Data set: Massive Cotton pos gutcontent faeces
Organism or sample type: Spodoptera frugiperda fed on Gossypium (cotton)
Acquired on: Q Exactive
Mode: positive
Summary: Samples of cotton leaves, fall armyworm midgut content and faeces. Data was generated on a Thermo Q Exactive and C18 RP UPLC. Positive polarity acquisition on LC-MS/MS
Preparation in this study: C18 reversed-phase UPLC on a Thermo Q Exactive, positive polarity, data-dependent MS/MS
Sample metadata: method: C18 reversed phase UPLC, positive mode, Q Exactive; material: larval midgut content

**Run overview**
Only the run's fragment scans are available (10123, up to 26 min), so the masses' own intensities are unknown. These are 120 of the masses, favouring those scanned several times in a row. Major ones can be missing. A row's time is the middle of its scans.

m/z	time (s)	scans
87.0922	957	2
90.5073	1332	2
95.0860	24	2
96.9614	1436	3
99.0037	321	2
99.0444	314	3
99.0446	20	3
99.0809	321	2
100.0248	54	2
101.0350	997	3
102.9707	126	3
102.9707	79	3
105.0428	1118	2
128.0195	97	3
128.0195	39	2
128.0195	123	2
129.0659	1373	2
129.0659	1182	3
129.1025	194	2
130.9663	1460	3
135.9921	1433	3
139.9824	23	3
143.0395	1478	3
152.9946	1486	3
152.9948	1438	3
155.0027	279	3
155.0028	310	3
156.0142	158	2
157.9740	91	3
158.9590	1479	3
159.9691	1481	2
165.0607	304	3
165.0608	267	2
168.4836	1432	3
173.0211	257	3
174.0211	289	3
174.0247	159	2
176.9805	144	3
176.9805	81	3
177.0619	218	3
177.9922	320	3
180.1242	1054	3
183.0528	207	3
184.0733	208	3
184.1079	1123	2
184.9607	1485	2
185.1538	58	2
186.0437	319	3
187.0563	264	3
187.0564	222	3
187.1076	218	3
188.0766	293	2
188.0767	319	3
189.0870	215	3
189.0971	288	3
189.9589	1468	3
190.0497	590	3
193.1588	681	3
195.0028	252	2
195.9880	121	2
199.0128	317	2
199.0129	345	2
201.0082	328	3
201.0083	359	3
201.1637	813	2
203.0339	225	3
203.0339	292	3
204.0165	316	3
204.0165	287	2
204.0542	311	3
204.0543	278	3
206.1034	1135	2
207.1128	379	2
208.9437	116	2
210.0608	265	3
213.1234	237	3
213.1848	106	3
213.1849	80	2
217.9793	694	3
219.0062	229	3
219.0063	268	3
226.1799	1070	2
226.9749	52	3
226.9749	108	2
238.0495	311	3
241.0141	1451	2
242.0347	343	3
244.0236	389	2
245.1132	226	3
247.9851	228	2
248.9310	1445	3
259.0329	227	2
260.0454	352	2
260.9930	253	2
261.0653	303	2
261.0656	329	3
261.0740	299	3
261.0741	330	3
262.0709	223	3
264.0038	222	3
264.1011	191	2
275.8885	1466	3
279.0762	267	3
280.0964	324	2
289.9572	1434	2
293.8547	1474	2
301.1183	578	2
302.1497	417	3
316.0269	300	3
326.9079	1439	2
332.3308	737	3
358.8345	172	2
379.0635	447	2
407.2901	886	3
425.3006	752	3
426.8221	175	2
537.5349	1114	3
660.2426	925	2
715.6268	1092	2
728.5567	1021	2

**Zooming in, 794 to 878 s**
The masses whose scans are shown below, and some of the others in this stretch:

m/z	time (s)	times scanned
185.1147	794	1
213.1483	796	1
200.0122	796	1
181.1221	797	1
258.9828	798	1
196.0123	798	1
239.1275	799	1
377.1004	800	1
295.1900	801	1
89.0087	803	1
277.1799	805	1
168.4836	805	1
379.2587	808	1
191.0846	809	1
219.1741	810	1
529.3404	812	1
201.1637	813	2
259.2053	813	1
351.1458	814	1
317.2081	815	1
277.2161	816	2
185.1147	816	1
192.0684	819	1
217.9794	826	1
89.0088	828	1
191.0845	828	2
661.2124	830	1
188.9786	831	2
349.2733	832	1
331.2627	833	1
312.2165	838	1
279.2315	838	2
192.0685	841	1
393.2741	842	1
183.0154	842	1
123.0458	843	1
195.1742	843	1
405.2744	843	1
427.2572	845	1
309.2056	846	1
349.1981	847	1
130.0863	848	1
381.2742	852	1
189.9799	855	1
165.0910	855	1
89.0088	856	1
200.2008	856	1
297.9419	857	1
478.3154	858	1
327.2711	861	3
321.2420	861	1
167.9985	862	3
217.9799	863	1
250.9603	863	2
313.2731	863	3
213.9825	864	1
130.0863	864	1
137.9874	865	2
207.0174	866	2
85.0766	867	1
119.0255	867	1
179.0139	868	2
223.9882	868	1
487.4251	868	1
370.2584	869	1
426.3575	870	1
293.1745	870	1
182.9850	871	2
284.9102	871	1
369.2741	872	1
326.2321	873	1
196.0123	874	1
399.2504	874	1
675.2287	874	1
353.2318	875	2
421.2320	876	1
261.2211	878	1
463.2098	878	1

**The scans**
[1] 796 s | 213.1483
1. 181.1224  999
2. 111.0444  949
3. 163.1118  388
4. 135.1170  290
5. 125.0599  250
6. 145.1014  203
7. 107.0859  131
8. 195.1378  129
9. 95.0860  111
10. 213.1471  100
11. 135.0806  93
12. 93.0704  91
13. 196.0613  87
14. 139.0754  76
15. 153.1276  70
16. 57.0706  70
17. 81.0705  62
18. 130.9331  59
Likely formula C12H20O3 ([M+H]+, ion C12H21O3+).
Annotated peaks: m/z 57.0706 C4H9+; m/z 81.0705 C6H9+; m/z 93.0704 C7H9+; m/z 95.0860 C7H11+; m/z 107.0859 C8H11+; m/z 111.0444 C6H7O2+; m/z 125.0599 C7H9O2+ (C5H12O lost); m/z 135.0806 C9H11O+; m/z 135.1170 C10H15+ (C2H6O3 lost); m/z 139.0754 C8H11O2+ (C4H10O lost); m/z 145.1014 C11H13+; m/z 153.1276 C10H17O+ (C2H4O2 lost); m/z 163.1118 C11H15O+; m/z 181.1224 C11H17O2+ (CH4O lost); m/z 195.1378 C12H19O2+ (H2O lost); m/z 213.1471 C12H21O3+ precursor

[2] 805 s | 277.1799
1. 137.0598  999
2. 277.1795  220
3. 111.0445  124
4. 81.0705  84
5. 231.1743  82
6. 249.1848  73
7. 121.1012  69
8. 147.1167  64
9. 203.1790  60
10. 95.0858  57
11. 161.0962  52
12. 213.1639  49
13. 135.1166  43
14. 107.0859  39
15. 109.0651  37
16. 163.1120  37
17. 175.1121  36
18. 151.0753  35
The ion is C17H25O3+.
Annotated peaks: m/z 81.0705 C6H9+; m/z 95.0858 C7H11+; m/z 111.0445 C6H7O2+; m/z 121.1012 C9H13+; m/z 135.1166 C10H15+; m/z 137.0598 C8H9O2+; m/z 147.1167 C11H15+; m/z 161.0962 C11H13O+; m/z 213.1639 C16H21+ (CH2O2 + H2O lost); m/z 231.1743 C16H23O+ (CH2O2 lost); m/z 249.1848 C16H25O2+ (CO lost); m/z 277.1795 C17H25O3+ precursor

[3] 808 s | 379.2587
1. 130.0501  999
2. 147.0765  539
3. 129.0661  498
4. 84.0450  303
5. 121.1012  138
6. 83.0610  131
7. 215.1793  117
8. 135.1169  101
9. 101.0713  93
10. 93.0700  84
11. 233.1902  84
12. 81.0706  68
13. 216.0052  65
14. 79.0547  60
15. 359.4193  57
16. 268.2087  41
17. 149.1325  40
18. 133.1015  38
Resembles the [M+H]+ spectrum of FA 16:1 amide of glutamine (m/z 383.2904); the precursor differs by -H4. Likely C21H34N2O4, observed as [M+H]+. Probably four fewer hydrogens (two more double bonds or rings); the site is not known. The link is tentative.
Annotated peaks: m/z 79.0547 C6H7+; m/z 81.0706 C6H9+; m/z 83.0610 C4H7N2+; m/z 84.0450 C4H6NO+; m/z 93.0700 C7H9+; m/z 101.0713 C4H9N2O+; m/z 121.1012 C9H13+; m/z 129.0661 C5H9N2O2+; m/z 130.0501 C5H8NO3+; m/z 133.1015 C10H13+; m/z 135.1169 C10H15+; m/z 147.0765 C5H11N2O3+; m/z 149.1325 C11H17+; m/z 215.1793 C16H23+; m/z 233.1902 C16H25O+

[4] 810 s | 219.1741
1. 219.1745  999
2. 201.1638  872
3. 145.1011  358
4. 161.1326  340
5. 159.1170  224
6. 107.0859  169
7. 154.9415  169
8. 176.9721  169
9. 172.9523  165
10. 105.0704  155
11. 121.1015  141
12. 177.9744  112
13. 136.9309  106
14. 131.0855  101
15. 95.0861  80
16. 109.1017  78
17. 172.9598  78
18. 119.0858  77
The ion is C15H23O+.
Annotated peaks: m/z 95.0861 C7H11+; m/z 105.0704 C8H9+; m/z 107.0859 C8H11+; m/z 109.1017 C8H13+; m/z 119.0858 C9H11+; m/z 121.1015 C9H13+ (C6H10O lost); m/z 131.0855 C10H11+ (C5H12O lost); m/z 145.1011 C11H13+ (C4H10O lost); m/z 159.1170 C12H15+ (C3H8O lost); m/z 161.1326 C12H17+ (C3H6O lost); m/z 201.1638 C15H21+ (H2O lost); m/z 219.1745 C15H23O+ precursor

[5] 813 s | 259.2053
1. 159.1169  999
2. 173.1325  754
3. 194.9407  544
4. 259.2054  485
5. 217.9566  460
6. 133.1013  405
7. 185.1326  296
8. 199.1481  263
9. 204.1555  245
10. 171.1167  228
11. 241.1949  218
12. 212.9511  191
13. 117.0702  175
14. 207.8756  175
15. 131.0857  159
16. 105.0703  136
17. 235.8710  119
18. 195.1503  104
The ion is C18H27O+. Likely class: Prenol lipids.
Annotated peaks: m/z 105.0703 C8H9+; m/z 117.0702 C9H9+; m/z 131.0857 C10H11+; m/z 133.1013 C10H13+; m/z 159.1169 C12H15+; m/z 171.1167 C13H15+ (C5H12O lost); m/z 173.1325 C13H17+ (C5H10O lost); m/z 185.1326 C14H17+ (C4H10O lost); m/z 199.1481 C15H19+ (C3H8O lost); m/z 241.1949 C18H25+ (H2O lost); m/z 259.2054 C18H27O+ precursor
Ranked candidates for C18H26O [M+H]+: CC(C)c1ccc2c(c1)CCC1C(O)CCCC21C 20%; Cc1ccc2c(c1)CCC1C(C)(CO)CCCC21C 5%; something else 75%

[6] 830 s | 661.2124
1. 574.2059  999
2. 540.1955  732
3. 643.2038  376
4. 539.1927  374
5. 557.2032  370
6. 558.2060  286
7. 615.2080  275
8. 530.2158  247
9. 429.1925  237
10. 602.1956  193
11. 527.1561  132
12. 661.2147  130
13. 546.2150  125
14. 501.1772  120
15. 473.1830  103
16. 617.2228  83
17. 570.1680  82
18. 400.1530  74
Ion C35H27F2N8O4+; neutral C35H26F2N8O4, RDBE 26; structure open.
Annotated peaks: m/z 530.2158 C33H26F2N5+; m/z 546.2150 C30H26N8O3+•; m/z 570.1680 C32H21FN7O3+ (C3H6FNO lost); m/z 574.2059 C34H26F2N5O2+ (CHN3O2 lost); m/z 602.1956 C33H25FN7O4+ (C2H2FN lost); m/z 615.2080 C34H25F2N8O2+ (CH2O2 lost); m/z 617.2228 C34H27F2N8O2+ (CO2 lost); m/z 643.2038 C35H25F2N8O3+ (H2O lost); m/z 661.2147 C35H27F2N8O4+ precursor

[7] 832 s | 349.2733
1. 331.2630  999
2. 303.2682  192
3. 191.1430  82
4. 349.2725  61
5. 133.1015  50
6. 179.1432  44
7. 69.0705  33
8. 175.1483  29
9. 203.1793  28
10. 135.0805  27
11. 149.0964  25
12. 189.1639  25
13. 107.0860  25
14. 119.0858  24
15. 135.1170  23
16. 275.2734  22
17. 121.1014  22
Level 3: related to the [M+H-H2O]+ ion of Prostaglandin A1, CCCCCC(O)C=CC1C=CC(=O)C1CCCCCCC(=O)O, with +C2H6 (+30.0470 Da). That gives C22H37O3+. The scaffold is a hypothesis.
Annotated peaks: m/z 69.0705 C5H9+; m/z 107.0860 C8H11+; m/z 119.0858 C9H11+; m/z 121.1014 C9H13+; m/z 133.1015 C10H13+; m/z 135.0805 C9H11O+; m/z 135.1170 C10H15+; m/z 175.1483 C13H19+; m/z 189.1639 C14H21+; m/z 191.1430 C13H19O+; m/z 203.1793 C15H23+; m/z 303.2682 C21H35O+ (CH2O2 lost); m/z 331.2630 C22H35O2+ (H2O lost); m/z 349.2725 C22H37O3+ precursor

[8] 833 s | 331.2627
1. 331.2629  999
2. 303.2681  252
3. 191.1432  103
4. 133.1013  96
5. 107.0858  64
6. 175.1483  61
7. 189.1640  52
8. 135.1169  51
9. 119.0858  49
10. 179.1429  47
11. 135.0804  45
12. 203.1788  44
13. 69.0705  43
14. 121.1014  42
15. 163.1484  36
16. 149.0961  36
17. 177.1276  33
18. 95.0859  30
The ion is C22H35O2+.
Annotated peaks: m/z 69.0705 C5H9+; m/z 95.0859 C7H11+; m/z 107.0858 C8H11+; m/z 119.0858 C9H11+; m/z 121.1014 C9H13+; m/z 133.1013 C10H13+; m/z 135.0804 C9H11O+; m/z 135.1169 C10H15+; m/z 149.0961 C10H13O+; m/z 163.1484 C12H19+; m/z 175.1483 C13H19+; m/z 177.1276 C12H17O+; m/z 179.1429 C12H19O+; m/z 189.1640 C14H21+; m/z 191.1432 C13H19O+; m/z 303.2681 C21H35O+ (CO lost); m/z 331.2629 C22H35O2+ precursor

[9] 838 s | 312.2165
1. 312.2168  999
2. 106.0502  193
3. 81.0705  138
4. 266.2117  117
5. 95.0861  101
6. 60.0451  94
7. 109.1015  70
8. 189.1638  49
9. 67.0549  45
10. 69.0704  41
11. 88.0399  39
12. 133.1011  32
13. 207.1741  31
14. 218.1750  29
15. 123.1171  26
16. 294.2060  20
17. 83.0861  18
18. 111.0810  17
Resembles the [M+H-H2O]+ spectrum of 3-hydroxylauroyl serine (CCCCCCCCCC(O)CC(=O)NC(CO)C(=O)O, m/z 286.2013); the precursor differs by +C2H2. That gives C17H30NO4+. Treat the relationship as a lead only.
Annotated peaks: m/z 60.0451 C2H6NO+; m/z 67.0549 C5H7+; m/z 69.0704 C5H9+; m/z 81.0705 C6H9+; m/z 83.0861 C6H11+; m/z 88.0399 C3H6NO2+; m/z 95.0861 C7H11+; m/z 106.0502 C3H8NO3+; m/z 109.1015 C8H13+; m/z 111.0810 C7H11O+; m/z 123.1171 C9H15+; m/z 133.1011 C10H13+; m/z 189.1638 C14H21+; m/z 207.1741 C14H23O+; m/z 266.2117 C16H28NO2+ (CH2O2 lost); m/z 312.2168 C17H30NO4+ precursor

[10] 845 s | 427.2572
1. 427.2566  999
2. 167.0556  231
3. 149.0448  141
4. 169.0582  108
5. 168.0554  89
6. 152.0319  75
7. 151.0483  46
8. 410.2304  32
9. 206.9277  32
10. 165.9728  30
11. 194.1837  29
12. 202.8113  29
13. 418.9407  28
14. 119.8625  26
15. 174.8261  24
The ion is C23H36N2NaO4+. Likely class: Carboxylic acids and derivatives. Another ion of the same compound would help confirm this.
Annotated peaks: m/z 152.0319 C5H7NNaO3+; m/z 168.0554 C10H9NaO+•; m/z 169.0582 C5H10N2NaO3+; m/z 410.2304 C23H33NNaO4+ (NH3 lost); m/z 427.2566 C23H36N2NaO4+ precursor

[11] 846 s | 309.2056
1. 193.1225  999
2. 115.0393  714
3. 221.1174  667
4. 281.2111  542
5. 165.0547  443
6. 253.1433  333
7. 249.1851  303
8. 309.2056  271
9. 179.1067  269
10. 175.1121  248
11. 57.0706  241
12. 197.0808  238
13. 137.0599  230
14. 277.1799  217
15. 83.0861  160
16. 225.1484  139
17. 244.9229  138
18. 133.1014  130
The ion is C18H29O4+.
Annotated peaks: m/z 57.0706 C4H9+; m/z 83.0861 C6H11+; m/z 115.0393 C5H7O3+; m/z 133.1014 C10H13+; m/z 137.0599 C8H9O2+; m/z 165.0547 C9H9O3+; m/z 175.1121 C12H15O+; m/z 179.1067 C11H15O2+; m/z 193.1225 C12H17O2+; m/z 197.0808 C10H13O4+; m/z 221.1174 C13H17O3+ (C5H12O lost); m/z 225.1484 C13H21O3+ (C5H8O lost); m/z 249.1851 C16H25O2+ (C2H4O2 lost); m/z 253.1433 C14H21O4+ (C4H8 lost); m/z 277.1799 C17H25O3+ (CH4O lost); m/z 281.2111 C17H29O3+ (CO lost); m/z 309.2056 C18H29O4+ precursor

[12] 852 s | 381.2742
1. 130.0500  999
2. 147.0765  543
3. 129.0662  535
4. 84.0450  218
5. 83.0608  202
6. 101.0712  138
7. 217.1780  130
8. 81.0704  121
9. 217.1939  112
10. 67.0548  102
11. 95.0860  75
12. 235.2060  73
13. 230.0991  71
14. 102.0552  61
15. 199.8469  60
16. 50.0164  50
The ion is C21H37N2O4+. Likely class: Carboxylic acids and derivatives.
Annotated peaks: m/z 67.0548 C5H7+; m/z 81.0704 C6H9+; m/z 83.0608 C4H7N2+; m/z 84.0450 C4H6NO+; m/z 95.0860 C7H11+; m/z 101.0712 C4H9N2O+; m/z 102.0552 C4H8NO2+; m/z 129.0662 C5H9N2O2+; m/z 130.0500 C5H8NO3+; m/z 147.0765 C5H11N2O3+; m/z 235.2060 C16H27O+

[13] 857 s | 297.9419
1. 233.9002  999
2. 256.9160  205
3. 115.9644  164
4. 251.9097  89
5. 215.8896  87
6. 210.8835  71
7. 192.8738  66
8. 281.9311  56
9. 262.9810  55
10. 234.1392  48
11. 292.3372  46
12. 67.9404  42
Likely inorganic or metal-containing ion.

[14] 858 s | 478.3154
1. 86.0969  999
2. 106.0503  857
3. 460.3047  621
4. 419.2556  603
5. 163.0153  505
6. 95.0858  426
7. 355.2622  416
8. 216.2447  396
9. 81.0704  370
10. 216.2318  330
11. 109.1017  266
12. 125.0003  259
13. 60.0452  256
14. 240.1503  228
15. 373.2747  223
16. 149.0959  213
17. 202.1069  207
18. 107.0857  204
Tentative composition C27H44NO6+.

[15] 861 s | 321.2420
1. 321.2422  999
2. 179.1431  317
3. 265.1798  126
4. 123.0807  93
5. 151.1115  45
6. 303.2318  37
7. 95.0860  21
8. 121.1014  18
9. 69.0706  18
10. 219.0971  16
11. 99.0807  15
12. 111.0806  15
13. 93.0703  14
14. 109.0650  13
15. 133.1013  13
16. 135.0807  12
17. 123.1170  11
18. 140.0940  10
The ion is C20H33O3+.
Annotated peaks: m/z 69.0706 C5H9+; m/z 93.0703 C7H9+; m/z 95.0860 C7H11+; m/z 99.0807 C6H11O+; m/z 109.0650 C7H9O+; m/z 111.0806 C7H11O+; m/z 121.1014 C9H13+; m/z 123.0807 C8H11O+; m/z 133.1013 C10H13+; m/z 151.1115 C10H15O+; m/z 179.1431 C12H19O+; m/z 265.1798 C16H25O3+ (C4H8 lost); m/z 303.2318 C20H31O2+ (H2O lost); m/z 321.2422 C20H33O3+ precursor

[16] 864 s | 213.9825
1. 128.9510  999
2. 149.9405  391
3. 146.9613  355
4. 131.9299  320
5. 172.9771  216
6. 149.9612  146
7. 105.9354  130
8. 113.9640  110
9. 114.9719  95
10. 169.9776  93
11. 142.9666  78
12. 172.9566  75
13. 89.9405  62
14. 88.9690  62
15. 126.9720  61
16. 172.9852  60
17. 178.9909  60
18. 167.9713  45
Likely inorganic or metal-containing ion.

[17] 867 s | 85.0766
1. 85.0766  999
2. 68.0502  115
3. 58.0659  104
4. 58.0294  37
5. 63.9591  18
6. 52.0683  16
Likely formula C4H8N2 ([M+H]+, ion C4H9N2+).
Annotated peaks: m/z 58.0659 C3H8N+ (HCN lost); m/z 68.0502 C4H6N+ (NH3 lost); m/z 85.0766 C4H9N2+ precursor

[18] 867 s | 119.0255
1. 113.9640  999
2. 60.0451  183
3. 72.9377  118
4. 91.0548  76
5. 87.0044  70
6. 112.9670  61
Likely inorganic or metal-containing ion.

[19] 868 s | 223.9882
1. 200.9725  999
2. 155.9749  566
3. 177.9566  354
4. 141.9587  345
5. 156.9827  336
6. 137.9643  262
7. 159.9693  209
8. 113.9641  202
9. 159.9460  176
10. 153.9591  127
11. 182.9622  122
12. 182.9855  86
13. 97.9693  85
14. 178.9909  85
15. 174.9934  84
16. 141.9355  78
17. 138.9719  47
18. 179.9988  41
Likely inorganic or metal-containing ion.

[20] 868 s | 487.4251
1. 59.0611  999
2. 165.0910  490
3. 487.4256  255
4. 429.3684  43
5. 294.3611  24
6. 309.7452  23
Formula candidates: C31H55N2O2+ 0.86. If right, neutral C31H54N2O2, [M+H]+. Assuming C31H55N2O2+: assigned ions: 165.0910 C10H13O2+, 59.0611 C2H7N2+.

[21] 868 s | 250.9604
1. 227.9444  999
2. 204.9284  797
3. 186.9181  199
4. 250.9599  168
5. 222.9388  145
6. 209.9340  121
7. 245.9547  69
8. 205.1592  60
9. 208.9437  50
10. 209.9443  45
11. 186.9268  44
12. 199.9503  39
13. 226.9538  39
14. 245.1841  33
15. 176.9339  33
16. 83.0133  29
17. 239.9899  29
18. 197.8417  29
Likely inorganic or metal-containing ion.

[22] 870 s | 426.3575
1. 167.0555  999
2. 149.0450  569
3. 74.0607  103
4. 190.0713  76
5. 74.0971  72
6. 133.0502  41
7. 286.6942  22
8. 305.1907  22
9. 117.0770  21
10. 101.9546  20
Likely siloxane background ion.

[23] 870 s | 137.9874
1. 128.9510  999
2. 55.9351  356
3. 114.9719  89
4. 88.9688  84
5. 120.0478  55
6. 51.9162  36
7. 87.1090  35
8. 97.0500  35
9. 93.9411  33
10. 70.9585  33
Likely inorganic or metal-containing ion.

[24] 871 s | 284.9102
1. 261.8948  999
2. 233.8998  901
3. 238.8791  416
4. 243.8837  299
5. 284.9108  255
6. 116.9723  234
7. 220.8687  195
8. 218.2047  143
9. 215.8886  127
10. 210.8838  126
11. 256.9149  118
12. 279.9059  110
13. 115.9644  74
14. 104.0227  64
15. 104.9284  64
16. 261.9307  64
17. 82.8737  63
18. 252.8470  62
Likely inorganic or metal-containing ion.

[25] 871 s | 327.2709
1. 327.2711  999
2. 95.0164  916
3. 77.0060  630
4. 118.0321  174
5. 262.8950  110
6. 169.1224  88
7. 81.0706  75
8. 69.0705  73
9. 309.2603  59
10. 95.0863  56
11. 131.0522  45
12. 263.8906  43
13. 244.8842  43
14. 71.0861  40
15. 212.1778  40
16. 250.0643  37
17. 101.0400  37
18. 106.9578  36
Low-mass fragments fit 95.0863 C7H11+, 81.0706 C6H9+, 69.0705 C5H9+.

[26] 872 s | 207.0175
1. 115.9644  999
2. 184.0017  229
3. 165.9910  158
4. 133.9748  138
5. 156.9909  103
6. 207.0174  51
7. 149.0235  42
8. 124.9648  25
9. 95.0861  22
Likely inorganic or metal-containing ion.

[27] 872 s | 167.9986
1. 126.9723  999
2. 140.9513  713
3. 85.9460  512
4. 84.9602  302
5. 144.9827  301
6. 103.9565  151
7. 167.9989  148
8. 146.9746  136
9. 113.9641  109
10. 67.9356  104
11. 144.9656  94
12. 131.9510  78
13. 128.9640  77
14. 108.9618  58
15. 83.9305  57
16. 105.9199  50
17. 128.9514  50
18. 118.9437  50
Likely inorganic or metal-containing ion.

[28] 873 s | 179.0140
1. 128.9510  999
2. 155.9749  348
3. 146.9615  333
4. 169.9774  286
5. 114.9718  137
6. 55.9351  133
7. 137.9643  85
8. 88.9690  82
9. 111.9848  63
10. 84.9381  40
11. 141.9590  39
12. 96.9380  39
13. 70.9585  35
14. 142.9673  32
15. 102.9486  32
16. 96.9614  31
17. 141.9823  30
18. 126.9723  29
Likely inorganic or metal-containing ion.

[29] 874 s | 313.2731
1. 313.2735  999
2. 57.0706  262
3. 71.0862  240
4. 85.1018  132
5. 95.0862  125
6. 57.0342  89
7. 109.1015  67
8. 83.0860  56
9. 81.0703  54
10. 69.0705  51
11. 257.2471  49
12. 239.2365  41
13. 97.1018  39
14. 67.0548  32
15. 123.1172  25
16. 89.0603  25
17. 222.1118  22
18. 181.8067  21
Probably MG 16:0, C19H38O4, as [M+H-H2O]+.
Annotated peaks: m/z 57.0342 C3H5O+; m/z 57.0706 C4H9+; m/z 67.0548 C5H7+; m/z 69.0705 C5H9+; m/z 71.0862 C5H11+; m/z 81.0703 C6H9+; m/z 83.0860 C6H11+; m/z 85.1018 C6H13+; m/z 95.0862 C7H11+; m/z 97.1018 C7H13+; m/z 109.1015 C8H13+; m/z 123.1172 C9H15+; m/z 313.2735 C19H37O3+ precursor

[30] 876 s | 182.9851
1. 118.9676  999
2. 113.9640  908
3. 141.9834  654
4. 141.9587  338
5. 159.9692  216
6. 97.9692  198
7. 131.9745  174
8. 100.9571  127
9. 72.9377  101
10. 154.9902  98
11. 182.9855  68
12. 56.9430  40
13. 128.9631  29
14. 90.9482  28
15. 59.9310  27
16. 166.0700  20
Likely iron adduct ion: FeC5H7N2O2+.

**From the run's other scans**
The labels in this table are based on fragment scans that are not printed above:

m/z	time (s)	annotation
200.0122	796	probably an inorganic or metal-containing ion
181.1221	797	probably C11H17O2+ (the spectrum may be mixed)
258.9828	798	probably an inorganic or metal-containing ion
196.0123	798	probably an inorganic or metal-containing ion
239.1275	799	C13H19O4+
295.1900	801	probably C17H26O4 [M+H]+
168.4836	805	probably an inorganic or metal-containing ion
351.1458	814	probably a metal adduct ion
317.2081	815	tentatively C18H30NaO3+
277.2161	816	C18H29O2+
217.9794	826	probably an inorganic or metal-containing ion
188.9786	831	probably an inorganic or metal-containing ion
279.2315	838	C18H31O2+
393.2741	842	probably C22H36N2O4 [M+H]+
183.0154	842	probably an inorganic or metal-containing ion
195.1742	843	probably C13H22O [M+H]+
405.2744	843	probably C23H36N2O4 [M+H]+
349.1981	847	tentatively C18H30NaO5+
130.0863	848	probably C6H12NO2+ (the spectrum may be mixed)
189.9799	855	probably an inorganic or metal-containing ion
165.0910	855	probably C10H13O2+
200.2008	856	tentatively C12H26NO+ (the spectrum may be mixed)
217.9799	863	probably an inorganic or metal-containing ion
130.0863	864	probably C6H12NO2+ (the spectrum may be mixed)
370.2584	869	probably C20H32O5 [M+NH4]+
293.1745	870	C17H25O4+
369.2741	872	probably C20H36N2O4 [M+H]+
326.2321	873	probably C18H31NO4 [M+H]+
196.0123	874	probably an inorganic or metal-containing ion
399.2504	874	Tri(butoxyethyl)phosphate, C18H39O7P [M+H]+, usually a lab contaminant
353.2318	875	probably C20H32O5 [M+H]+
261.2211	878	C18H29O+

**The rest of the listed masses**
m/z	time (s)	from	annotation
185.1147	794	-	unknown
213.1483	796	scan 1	probably C12H20O3 [M+H]+
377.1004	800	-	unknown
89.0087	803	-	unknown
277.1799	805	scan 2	C17H25O3+
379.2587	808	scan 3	probably C21H34N2O4 [M+H]+
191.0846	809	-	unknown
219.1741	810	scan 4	C15H23O+
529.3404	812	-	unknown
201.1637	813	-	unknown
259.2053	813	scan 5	C18H27O+
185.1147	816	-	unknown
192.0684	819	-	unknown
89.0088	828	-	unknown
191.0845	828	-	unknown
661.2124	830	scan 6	C35H27F2N8O4+
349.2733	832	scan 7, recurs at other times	C22H37O3+ (perhaps background, or a peak's tail)
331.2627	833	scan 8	C22H35O2+
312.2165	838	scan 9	C17H30NO4+
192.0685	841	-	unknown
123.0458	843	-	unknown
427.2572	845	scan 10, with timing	probably [M+Na]+ of the molecule that gives 405.2744 (C23H36N2O4)
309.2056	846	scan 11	C18H29O4+
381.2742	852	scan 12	C21H37N2O4+
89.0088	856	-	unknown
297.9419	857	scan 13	probably an inorganic or metal-containing ion
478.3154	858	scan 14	tentatively C27H44NO6+
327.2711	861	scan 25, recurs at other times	unknown (perhaps background, or a peak's tail)
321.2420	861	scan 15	C20H33O3+
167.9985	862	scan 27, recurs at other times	probably an inorganic or metal-containing ion (perhaps background, or a peak's tail)
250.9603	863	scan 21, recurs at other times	probably an inorganic or metal-containing ion (perhaps background, or a peak's tail)
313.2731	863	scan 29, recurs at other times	likely MG 16:0, C19H38O4 [M+H-H2O]+ (perhaps background, or a peak's tail)
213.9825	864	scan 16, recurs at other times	probably an inorganic or metal-containing ion (perhaps background, or a peak's tail)
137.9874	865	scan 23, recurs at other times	probably an inorganic or metal-containing ion (perhaps background, or a peak's tail)
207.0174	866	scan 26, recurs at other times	probably an inorganic or metal-containing ion (perhaps background, or a peak's tail)
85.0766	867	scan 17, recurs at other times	probably C4H8N2 [M+H]+ (perhaps background, or a peak's tail)
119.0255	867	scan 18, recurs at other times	probably an inorganic or metal-containing ion (perhaps background, or a peak's tail)
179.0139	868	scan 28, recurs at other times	probably an inorganic or metal-containing ion (perhaps background, or a peak's tail)
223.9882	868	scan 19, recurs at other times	probably an inorganic or metal-containing ion (perhaps background, or a peak's tail)
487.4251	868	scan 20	unknown
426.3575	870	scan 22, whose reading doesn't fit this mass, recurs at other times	unknown (perhaps background, or a peak's tail)
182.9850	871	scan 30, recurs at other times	probably an iron adduct ion (perhaps background, or a peak's tail)
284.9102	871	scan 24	probably an inorganic or metal-containing ion
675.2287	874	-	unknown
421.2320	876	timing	probably [M+Na]+ of the molecule that gives 399.2504 (Tri(butoxyethyl)phosphate), usually a lab contaminant
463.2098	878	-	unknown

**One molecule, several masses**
- At 843 s, 2 masses probably come from one molecule, C23H36N2O4: 405.2744 [M+H]+ and 427.2572 [M+Na]+.
- At 874 s, 2 masses probably come from one molecule, Tri(butoxyethyl)phosphate (C18H39O7P), usually a lab contaminant: 399.2504 [M+H]+ and 421.2320 [M+Na]+.